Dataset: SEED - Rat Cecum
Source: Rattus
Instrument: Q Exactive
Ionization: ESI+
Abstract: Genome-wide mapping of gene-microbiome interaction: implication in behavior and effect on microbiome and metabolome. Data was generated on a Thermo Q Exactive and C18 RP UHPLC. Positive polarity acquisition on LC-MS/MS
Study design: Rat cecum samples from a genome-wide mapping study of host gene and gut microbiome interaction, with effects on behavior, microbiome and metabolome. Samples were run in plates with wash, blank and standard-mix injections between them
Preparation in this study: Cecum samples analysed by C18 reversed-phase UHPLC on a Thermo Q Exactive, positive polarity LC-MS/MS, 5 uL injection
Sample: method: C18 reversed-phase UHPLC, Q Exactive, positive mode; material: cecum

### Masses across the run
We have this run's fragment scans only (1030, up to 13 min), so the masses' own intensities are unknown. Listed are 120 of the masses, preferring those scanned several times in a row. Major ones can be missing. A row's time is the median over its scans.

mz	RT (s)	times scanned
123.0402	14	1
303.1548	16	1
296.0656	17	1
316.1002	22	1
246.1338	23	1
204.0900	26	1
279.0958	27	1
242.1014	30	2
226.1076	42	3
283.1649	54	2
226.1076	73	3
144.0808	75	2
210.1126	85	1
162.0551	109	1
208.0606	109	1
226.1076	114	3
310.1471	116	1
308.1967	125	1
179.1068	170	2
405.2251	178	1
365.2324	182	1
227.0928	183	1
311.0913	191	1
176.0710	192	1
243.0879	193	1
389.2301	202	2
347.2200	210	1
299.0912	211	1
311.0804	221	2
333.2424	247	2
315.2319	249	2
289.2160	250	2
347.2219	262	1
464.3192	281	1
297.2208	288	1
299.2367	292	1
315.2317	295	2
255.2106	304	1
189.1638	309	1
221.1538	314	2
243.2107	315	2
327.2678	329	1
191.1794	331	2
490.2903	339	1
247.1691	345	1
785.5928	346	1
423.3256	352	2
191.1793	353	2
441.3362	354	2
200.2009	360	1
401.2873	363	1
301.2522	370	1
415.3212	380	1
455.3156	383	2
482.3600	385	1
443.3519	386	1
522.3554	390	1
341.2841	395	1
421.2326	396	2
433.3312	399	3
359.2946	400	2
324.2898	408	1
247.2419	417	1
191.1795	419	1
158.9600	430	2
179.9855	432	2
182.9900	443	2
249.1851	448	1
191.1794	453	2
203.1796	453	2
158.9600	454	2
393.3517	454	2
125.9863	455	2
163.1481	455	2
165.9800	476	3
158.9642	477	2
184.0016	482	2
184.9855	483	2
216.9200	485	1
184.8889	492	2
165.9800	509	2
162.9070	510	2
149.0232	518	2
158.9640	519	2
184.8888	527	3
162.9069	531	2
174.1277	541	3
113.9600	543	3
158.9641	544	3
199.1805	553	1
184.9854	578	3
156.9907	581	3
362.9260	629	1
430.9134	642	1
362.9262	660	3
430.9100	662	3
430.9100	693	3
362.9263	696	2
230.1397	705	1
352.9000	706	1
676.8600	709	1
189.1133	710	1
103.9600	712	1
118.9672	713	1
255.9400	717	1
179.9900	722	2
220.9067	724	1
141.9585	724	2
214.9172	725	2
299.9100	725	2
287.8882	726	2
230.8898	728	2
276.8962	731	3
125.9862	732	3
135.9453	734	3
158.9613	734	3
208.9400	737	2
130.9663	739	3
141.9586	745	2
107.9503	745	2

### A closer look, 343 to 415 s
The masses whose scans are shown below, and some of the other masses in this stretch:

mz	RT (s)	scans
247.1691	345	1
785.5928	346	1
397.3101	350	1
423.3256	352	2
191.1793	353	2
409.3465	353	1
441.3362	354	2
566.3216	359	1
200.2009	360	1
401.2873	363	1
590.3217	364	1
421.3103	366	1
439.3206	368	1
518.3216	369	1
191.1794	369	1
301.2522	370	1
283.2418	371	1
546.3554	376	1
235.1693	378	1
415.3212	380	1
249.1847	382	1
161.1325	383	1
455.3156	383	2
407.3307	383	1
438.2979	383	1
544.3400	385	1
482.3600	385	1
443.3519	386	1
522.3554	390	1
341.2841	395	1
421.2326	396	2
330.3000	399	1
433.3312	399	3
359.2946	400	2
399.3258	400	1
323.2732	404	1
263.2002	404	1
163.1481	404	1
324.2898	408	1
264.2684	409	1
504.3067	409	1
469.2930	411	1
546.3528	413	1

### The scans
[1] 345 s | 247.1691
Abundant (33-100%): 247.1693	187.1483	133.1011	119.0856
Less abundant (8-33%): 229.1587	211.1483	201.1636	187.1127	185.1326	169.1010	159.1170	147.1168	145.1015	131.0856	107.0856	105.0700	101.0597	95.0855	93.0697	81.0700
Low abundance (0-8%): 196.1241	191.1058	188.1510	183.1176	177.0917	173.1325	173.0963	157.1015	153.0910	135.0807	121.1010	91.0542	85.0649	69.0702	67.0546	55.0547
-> The ion is C16H23O2+.
Peak assignments:
247.1693 C16H23O2+ precursor
229.1587 C16H21O+ loss of H2O
211.1483 C16H19+ loss of 2 H2O
201.1636 C15H21+ loss of CH2O2
191.1058 C12H15O2+ loss of C4H8
187.1483 C14H19+ loss of C2H4O2
187.1127 C13H15O+ loss of C3H8O
185.1326 C14H17+ loss of C2H6O2
183.1176 C14H15+
177.0917 C11H13O2+ loss of C5H10
173.1325 C13H17+ loss of C3H6O2
173.0963 C12H13O+ loss of C4H10O
169.1010 C13H13+
159.1170 C12H15+ loss of C4H8O2
157.1015 C12H13+ loss of C4H10O2
153.0910 C9H13O2+ loss of C7H10
147.1168 C11H15+
145.1015 C11H13+
135.0807 C9H11O+
133.1011 C10H13+
131.0856 C10H11+
121.1010 C9H13+
119.0856 C9H11+
107.0856 C8H11+
105.0700 C8H9+
101.0597 C5H9O2+
95.0855 C7H11+
93.0697 C7H9+
91.0542 C7H7+
85.0649 C5H9O+
81.0700 C6H9+
69.0702 C5H9+
67.0546 C5H7+
55.0547 C4H7+

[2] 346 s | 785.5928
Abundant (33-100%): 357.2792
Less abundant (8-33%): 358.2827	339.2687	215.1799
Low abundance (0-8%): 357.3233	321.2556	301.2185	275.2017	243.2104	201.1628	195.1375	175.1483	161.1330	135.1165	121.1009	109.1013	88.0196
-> The ion is C48H81O8+. Class: Steroids and steroid derivatives.
Peak assignments:
357.2792 C24H37O2+
339.2687 C24H35O+
215.1799 C16H23+

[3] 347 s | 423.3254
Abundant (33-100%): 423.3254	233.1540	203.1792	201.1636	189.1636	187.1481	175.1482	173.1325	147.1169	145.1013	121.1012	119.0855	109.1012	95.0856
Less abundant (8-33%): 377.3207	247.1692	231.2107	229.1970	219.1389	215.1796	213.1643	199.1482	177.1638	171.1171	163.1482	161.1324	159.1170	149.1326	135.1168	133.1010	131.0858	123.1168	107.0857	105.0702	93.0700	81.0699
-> The ion is C29H43O2+.
Peak assignments:
423.3254 C29H43O2+ precursor
377.3207 C28H41+ loss of CH2O2
247.1692 C16H23O2+
233.1540 C15H21O2+
231.2107 C17H27+
219.1389 C14H19O2+
215.1796 C16H23+
213.1643 C16H21+
203.1792 C15H23+
201.1636 C15H21+
199.1482 C15H19+
189.1636 C14H21+
187.1481 C14H19+
177.1638 C13H21+
175.1482 C13H19+
173.1325 C13H17+
171.1171 C13H15+
163.1482 C12H19+
161.1324 C12H17+
159.1170 C12H15+
149.1326 C11H17+
147.1169 C11H15+
145.1013 C11H13+
135.1168 C10H15+
133.1010 C10H13+
131.0858 C10H11+
123.1168 C9H15+
121.1012 C9H13+
119.0855 C9H11+
109.1012 C8H13+
107.0857 C8H11+
105.0702 C8H9+
95.0856 C7H11+
93.0700 C7H9+
81.0699 C6H9+

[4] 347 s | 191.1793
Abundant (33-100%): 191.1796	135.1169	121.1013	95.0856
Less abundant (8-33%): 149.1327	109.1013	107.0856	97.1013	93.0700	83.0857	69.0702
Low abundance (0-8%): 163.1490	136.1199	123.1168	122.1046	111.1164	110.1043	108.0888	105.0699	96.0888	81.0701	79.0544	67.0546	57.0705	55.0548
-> The ion is C14H23+.
Peak assignments:
191.1796 C14H23+ precursor
149.1327 C11H17+ loss of C3H6
135.1169 C10H15+ loss of C4H8
123.1168 C9H15+ loss of C5H8
121.1013 C9H13+ loss of C5H10
109.1013 C8H13+ loss of C6H10
107.0856 C8H11+ loss of C6H12
97.1013 C7H13+ loss of C7H10
95.0856 C7H11+ loss of C7H12
93.0700 C7H9+ loss of C7H14
83.0857 C6H11+
81.0701 C6H9+
79.0544 C6H7+
69.0702 C5H9+
55.0548 C4H7+

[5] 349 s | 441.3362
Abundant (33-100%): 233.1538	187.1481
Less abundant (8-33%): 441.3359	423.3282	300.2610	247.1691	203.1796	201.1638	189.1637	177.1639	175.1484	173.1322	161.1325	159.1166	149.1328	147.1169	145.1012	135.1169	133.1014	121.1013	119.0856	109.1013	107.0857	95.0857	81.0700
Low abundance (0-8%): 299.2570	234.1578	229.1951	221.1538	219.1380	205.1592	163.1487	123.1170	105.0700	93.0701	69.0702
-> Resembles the [M+H-2H2O]+ spectrum of Obeticholic acid (CCC1C(O)C2C3CCC(C(C)CCC(=O)O)C3(C)CCC2C2(C)CCC(O)CC12, m/z 385.3101); the precursor differs by +C3H4O. That gives C29H45O3+. Treat the relationship as a lead only.
Peak assignments:
441.3359 C29H45O3+ precursor
247.1691 C16H23O2+
233.1538 C15H21O2+
229.1951 C17H25+
221.1538 C14H21O2+
219.1380 C14H19O2+
205.1592 C14H21O+
203.1796 C15H23+
201.1638 C15H21+
189.1637 C14H21+
187.1481 C14H19+
177.1639 C13H21+
175.1484 C13H19+
173.1322 C13H17+
163.1487 C12H19+
161.1325 C12H17+
159.1166 C12H15+
149.1328 C11H17+
147.1169 C11H15+
145.1012 C11H13+
135.1169 C10H15+
133.1014 C10H13+
123.1170 C9H15+
121.1013 C9H13+
119.0856 C9H11+
109.1013 C8H13+
107.0857 C8H11+
105.0700 C8H9+
95.0857 C7H11+
93.0701 C7H9+
81.0700 C6H9+

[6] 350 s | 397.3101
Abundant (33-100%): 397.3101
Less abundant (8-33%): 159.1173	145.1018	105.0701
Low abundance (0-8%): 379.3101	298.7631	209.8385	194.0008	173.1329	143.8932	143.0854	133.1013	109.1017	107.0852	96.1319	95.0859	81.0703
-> The ion is C27H41O2+.
Ranked candidates:
Calcitetrol, C=C1C(=CC=C2CCCC3(C)C2CCC3C(C)CCC(O)C(C)(C)O)CC(O)CC1O as [M+H-2H2O]+: 0.10
16-Dehydroepicalcitriol, C=C1C(=CC=C2CCCC3(C)C(C(C)CCCC(C)(C)O)=CCC23)CC(O)CC1O as [M+H-H2O]+: 0.03
C=C1C(=CC=C2CCCC3(C)C2CCC3C(C)C=CC=C(C)C)CC(O)CC1O as [M+H]+: 0.03
not listed: 0.84
Peak assignments:
397.3101 C27H41O2+ precursor
173.1329 C13H17+
159.1173 C12H15+
145.1018 C11H13+
143.0854 C11H11+
133.1013 C10H13+
109.1017 C8H13+
107.0852 C8H11+
105.0701 C8H9+
95.0859 C7H11+
81.0703 C6H9+

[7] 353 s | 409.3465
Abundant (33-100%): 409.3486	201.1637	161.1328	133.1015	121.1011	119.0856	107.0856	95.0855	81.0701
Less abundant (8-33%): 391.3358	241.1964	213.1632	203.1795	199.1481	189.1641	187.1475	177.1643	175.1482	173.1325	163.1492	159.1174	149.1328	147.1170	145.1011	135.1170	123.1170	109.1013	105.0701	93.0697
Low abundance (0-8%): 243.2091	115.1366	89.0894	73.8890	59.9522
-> The ion is C29H45O+.
Peak assignments:
409.3486 C29H45O+ precursor
391.3358 C29H43+ loss of H2O
213.1632 C16H21+
203.1795 C15H23+
201.1637 C15H21+
199.1481 C15H19+
189.1641 C14H21+
187.1475 C14H19+
177.1643 C13H21+
175.1482 C13H19+
173.1325 C13H17+
161.1328 C12H17+
159.1174 C12H15+
149.1328 C11H17+
147.1170 C11H15+
145.1011 C11H13+
135.1170 C10H15+
133.1015 C10H13+
123.1170 C9H15+
121.1011 C9H13+
119.0856 C9H11+
109.1013 C8H13+
107.0856 C8H11+
105.0701 C8H9+
95.0855 C7H11+
93.0697 C7H9+
81.0701 C6H9+

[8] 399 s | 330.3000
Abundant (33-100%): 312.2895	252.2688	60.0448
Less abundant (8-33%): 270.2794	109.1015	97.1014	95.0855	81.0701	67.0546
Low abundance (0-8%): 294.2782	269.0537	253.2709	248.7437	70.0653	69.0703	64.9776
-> C19H40NO3+; most likely C19H39NO3 as [M+H]+. No structure assigned. Class: Sphingolipids.
Peak assignments:
312.2895 C19H38NO2+ loss of H2O
270.2794 C17H36NO+ loss of C2H4O2
252.2688 C17H34N+ loss of C2H6O3
109.1015 C8H13+
97.1014 C7H13+
95.0855 C7H11+
81.0701 C6H9+
70.0653 C4H8N+
69.0703 C5H9+
67.0546 C5H7+
60.0448 C2H6NO+

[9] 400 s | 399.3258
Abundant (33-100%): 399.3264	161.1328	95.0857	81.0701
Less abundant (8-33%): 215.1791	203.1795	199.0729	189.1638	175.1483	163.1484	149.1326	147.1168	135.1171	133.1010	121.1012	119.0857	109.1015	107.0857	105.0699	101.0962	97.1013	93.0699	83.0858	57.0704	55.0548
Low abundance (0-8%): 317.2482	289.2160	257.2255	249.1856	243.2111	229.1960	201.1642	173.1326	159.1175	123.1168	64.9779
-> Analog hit: ChenoDeoxyCholic acid | CC(CCC(=O)O)C1CCC2C3C(O)CC4CC(O)CCC4(C)C3CCC12C | [M+H-2H2O]+ | delta +42.0470 | +C3H6. Ion formula C27H43O2+. The formula is firmer than the structure.
Peak assignments:
399.3264 C27H43O2+ precursor
317.2482 C21H33O2+ loss of C6H10
289.2160 C19H29O2+
257.2255 C19H29+
249.1856 C16H25O2+
243.2111 C18H27+
229.1960 C17H25+
215.1791 C16H23+
203.1795 C15H23+
201.1642 C15H21+
189.1638 C14H21+
175.1483 C13H19+
173.1326 C13H17+
163.1484 C12H19+
161.1328 C12H17+
159.1175 C12H15+
149.1326 C11H17+
147.1168 C11H15+
135.1171 C10H15+
133.1010 C10H13+
123.1168 C9H15+
121.1012 C9H13+
119.0857 C9H11+
109.1015 C8H13+
107.0857 C8H11+
105.0699 C8H9+
97.1013 C7H13+
95.0857 C7H11+
93.0699 C7H9+
83.0858 C6H11+
81.0701 C6H9+
55.0548 C4H7+

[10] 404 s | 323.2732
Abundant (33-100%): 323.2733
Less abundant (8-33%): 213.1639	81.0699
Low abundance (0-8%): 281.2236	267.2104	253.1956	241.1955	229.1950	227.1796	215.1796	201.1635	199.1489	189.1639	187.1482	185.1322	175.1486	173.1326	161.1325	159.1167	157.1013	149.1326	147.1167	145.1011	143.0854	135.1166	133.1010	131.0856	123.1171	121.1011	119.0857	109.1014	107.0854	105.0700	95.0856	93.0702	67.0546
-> The ion is C24H35+.
Peak assignments:
323.2733 C24H35+ precursor
267.2104 C20H27+ loss of C4H8
253.1956 C19H25+ loss of C5H10
241.1955 C18H25+ loss of C6H10
229.1950 C17H25+ loss of C7H10
227.1796 C17H23+ loss of C7H12
215.1796 C16H23+
213.1639 C16H21+
201.1635 C15H21+
199.1489 C15H19+
189.1639 C14H21+
187.1482 C14H19+
185.1322 C14H17+
175.1486 C13H19+
173.1326 C13H17+
161.1325 C12H17+
159.1167 C12H15+
157.1013 C12H13+
149.1326 C11H17+
147.1167 C11H15+
145.1011 C11H13+
143.0854 C11H11+
135.1166 C10H15+
133.1010 C10H13+
131.0856 C10H11+
123.1171 C9H15+
121.1011 C9H13+
119.0857 C9H11+
109.1014 C8H13+
107.0854 C8H11+
105.0700 C8H9+
95.0856 C7H11+
93.0702 C7H9+
81.0699 C6H9+
67.0546 C5H7+

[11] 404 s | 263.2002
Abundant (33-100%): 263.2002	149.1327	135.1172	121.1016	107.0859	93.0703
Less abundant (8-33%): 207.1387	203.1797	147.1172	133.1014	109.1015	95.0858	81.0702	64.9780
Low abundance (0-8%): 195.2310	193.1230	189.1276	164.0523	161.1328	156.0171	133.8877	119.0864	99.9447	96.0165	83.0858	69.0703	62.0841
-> The ion is C17H27O2+. Class: Prenol lipids.
Peak assignments:
263.2002 C17H27O2+ precursor
207.1387 C13H19O2+ loss of C4H8
203.1797 C15H23+ loss of C2H4O2
193.1230 C12H17O2+ loss of C5H10
189.1276 C13H17O+ loss of C4H10O
161.1328 C12H17+
149.1327 C11H17+
147.1172 C11H15+
135.1172 C10H15+
133.1014 C10H13+
121.1016 C9H13+
119.0864 C9H11+
109.1015 C8H13+
107.0859 C8H11+
95.0858 C7H11+
93.0703 C7H9+
83.0858 C6H11+
81.0702 C6H9+
69.0703 C5H9+

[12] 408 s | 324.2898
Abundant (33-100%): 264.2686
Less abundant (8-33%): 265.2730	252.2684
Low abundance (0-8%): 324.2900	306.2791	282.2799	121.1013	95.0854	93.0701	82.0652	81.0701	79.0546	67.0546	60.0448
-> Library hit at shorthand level: Cer 18:1;O2/2:0 | C20H39NO3 | [M+H-H2O]+.
Peak assignments:
324.2900 C20H38NO2+ precursor
306.2791 C20H36NO+ loss of H2O
282.2799 C18H36NO+ loss of C2H2O
264.2686 C18H34N+ loss of C2H4O2
252.2684 C17H34N+ loss of C3H4O2
121.1013 C9H13+
95.0854 C7H11+
93.0701 C7H9+
81.0701 C6H9+
79.0546 C6H7+
67.0546 C5H7+
60.0448 C2H6NO+

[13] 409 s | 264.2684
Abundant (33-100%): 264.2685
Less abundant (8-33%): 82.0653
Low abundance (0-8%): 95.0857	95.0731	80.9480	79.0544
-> The ion is C18H34N+.
Peak assignments:
264.2685 C18H34N+ precursor
95.0857 C7H11+
82.0653 C5H8N+
79.0544 C6H7+

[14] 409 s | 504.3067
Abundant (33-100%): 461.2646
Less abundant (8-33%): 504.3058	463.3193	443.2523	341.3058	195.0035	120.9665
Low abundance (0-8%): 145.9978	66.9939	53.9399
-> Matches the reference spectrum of LPE 18:0: C23H48NO7P, ion [M+Na]+.
Peak assignments:
504.3058 C23H48NNaO7P+ precursor
461.2646 C21H43NaO7P+ loss of C2H5N
443.2523 C21H41NaO6P+ loss of C2H7NO
341.3058 C21H41O3+
195.0035 C3H9NaO6P+
145.9978 C2H6NNaO3P+

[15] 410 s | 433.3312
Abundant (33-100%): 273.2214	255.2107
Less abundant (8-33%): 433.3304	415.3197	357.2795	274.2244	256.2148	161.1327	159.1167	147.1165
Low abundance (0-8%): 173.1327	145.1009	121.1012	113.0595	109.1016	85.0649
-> The ion is C27H45O4+.
Peak assignments:
433.3304 C27H45O4+ precursor
415.3197 C27H43O3+ loss of H2O
357.2795 C24H37O2+ loss of C3H8O2
273.2214 C19H29O+
255.2107 C19H27+
173.1327 C13H17+
161.1327 C12H17+
159.1167 C12H15+
147.1165 C11H15+

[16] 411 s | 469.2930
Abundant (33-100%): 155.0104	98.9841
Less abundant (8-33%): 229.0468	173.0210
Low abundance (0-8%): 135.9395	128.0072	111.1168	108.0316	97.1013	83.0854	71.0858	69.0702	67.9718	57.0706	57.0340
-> Lipid LPG O-16:1 (C22H45O8P, [M+H]+); chains and positions are not fixed.
Peak assignments:
229.0468 C6H14O7P+
173.0210 C3H10O6P+
155.0104 C3H8O5P+
98.9841 H4O4P+
69.0702 C5H9+
57.0340 C3H5O+

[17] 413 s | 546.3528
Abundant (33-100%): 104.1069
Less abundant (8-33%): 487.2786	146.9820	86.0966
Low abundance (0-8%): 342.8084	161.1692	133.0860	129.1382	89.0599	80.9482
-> LPC 18:0, C26H54NO7P, [M+Na]+ (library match).
Peak assignments:
487.2786 C23H45NaO7P+ loss of C3H9N
146.9820 C2H5NaO4P+
104.1069 C5H14NO+
86.0966 C5H12N+

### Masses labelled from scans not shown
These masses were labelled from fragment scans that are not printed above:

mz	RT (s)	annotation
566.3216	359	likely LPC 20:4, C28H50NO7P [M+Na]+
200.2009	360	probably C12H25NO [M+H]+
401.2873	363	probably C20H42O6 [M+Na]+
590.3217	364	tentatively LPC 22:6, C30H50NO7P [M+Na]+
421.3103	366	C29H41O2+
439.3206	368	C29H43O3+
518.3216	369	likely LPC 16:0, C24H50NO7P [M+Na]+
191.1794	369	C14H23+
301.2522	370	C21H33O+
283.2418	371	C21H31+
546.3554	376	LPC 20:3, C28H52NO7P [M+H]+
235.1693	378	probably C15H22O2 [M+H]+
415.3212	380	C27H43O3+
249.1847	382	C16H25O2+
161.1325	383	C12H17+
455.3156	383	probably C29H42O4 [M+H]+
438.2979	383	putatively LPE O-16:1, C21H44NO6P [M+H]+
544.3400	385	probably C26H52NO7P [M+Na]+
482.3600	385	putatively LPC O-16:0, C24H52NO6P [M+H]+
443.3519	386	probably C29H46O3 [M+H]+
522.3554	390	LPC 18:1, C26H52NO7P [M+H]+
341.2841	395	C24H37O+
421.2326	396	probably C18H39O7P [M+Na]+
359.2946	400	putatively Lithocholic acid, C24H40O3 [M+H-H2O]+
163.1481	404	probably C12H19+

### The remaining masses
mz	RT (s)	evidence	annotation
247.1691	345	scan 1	C16H23O2+
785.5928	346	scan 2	C48H81O8+
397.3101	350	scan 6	C27H41O2+
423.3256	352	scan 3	C29H43O2+
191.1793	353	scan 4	C14H23+
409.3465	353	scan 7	C29H45O+
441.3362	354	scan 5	C29H45O3+
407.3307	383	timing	probably [M+H-2H2O]+ of the molecule that gives 443.3519 (C29H46O3)
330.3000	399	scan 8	probably C19H39NO3 [M+H]+
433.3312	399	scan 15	C27H45O4+
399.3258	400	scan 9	C27H43O2+
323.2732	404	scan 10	C24H35+
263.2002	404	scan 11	C17H27O2+
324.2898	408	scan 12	putatively Cer 18:1;O2/2:0, C20H39NO3 [M+H-H2O]+
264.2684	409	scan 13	C18H34N+
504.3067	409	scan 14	putatively LPE 18:0, C23H48NO7P [M+Na]+
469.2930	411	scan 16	LPG O-16:1, C22H45O8P [M+H]+
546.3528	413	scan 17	putatively LPC 18:0, C26H54NO7P [M+Na]+

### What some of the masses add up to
- At 386 s, 2 masses probably come from one molecule, C29H46O3: 443.3519 [M+H]+ and 407.3307 [M+H-2H2O]+.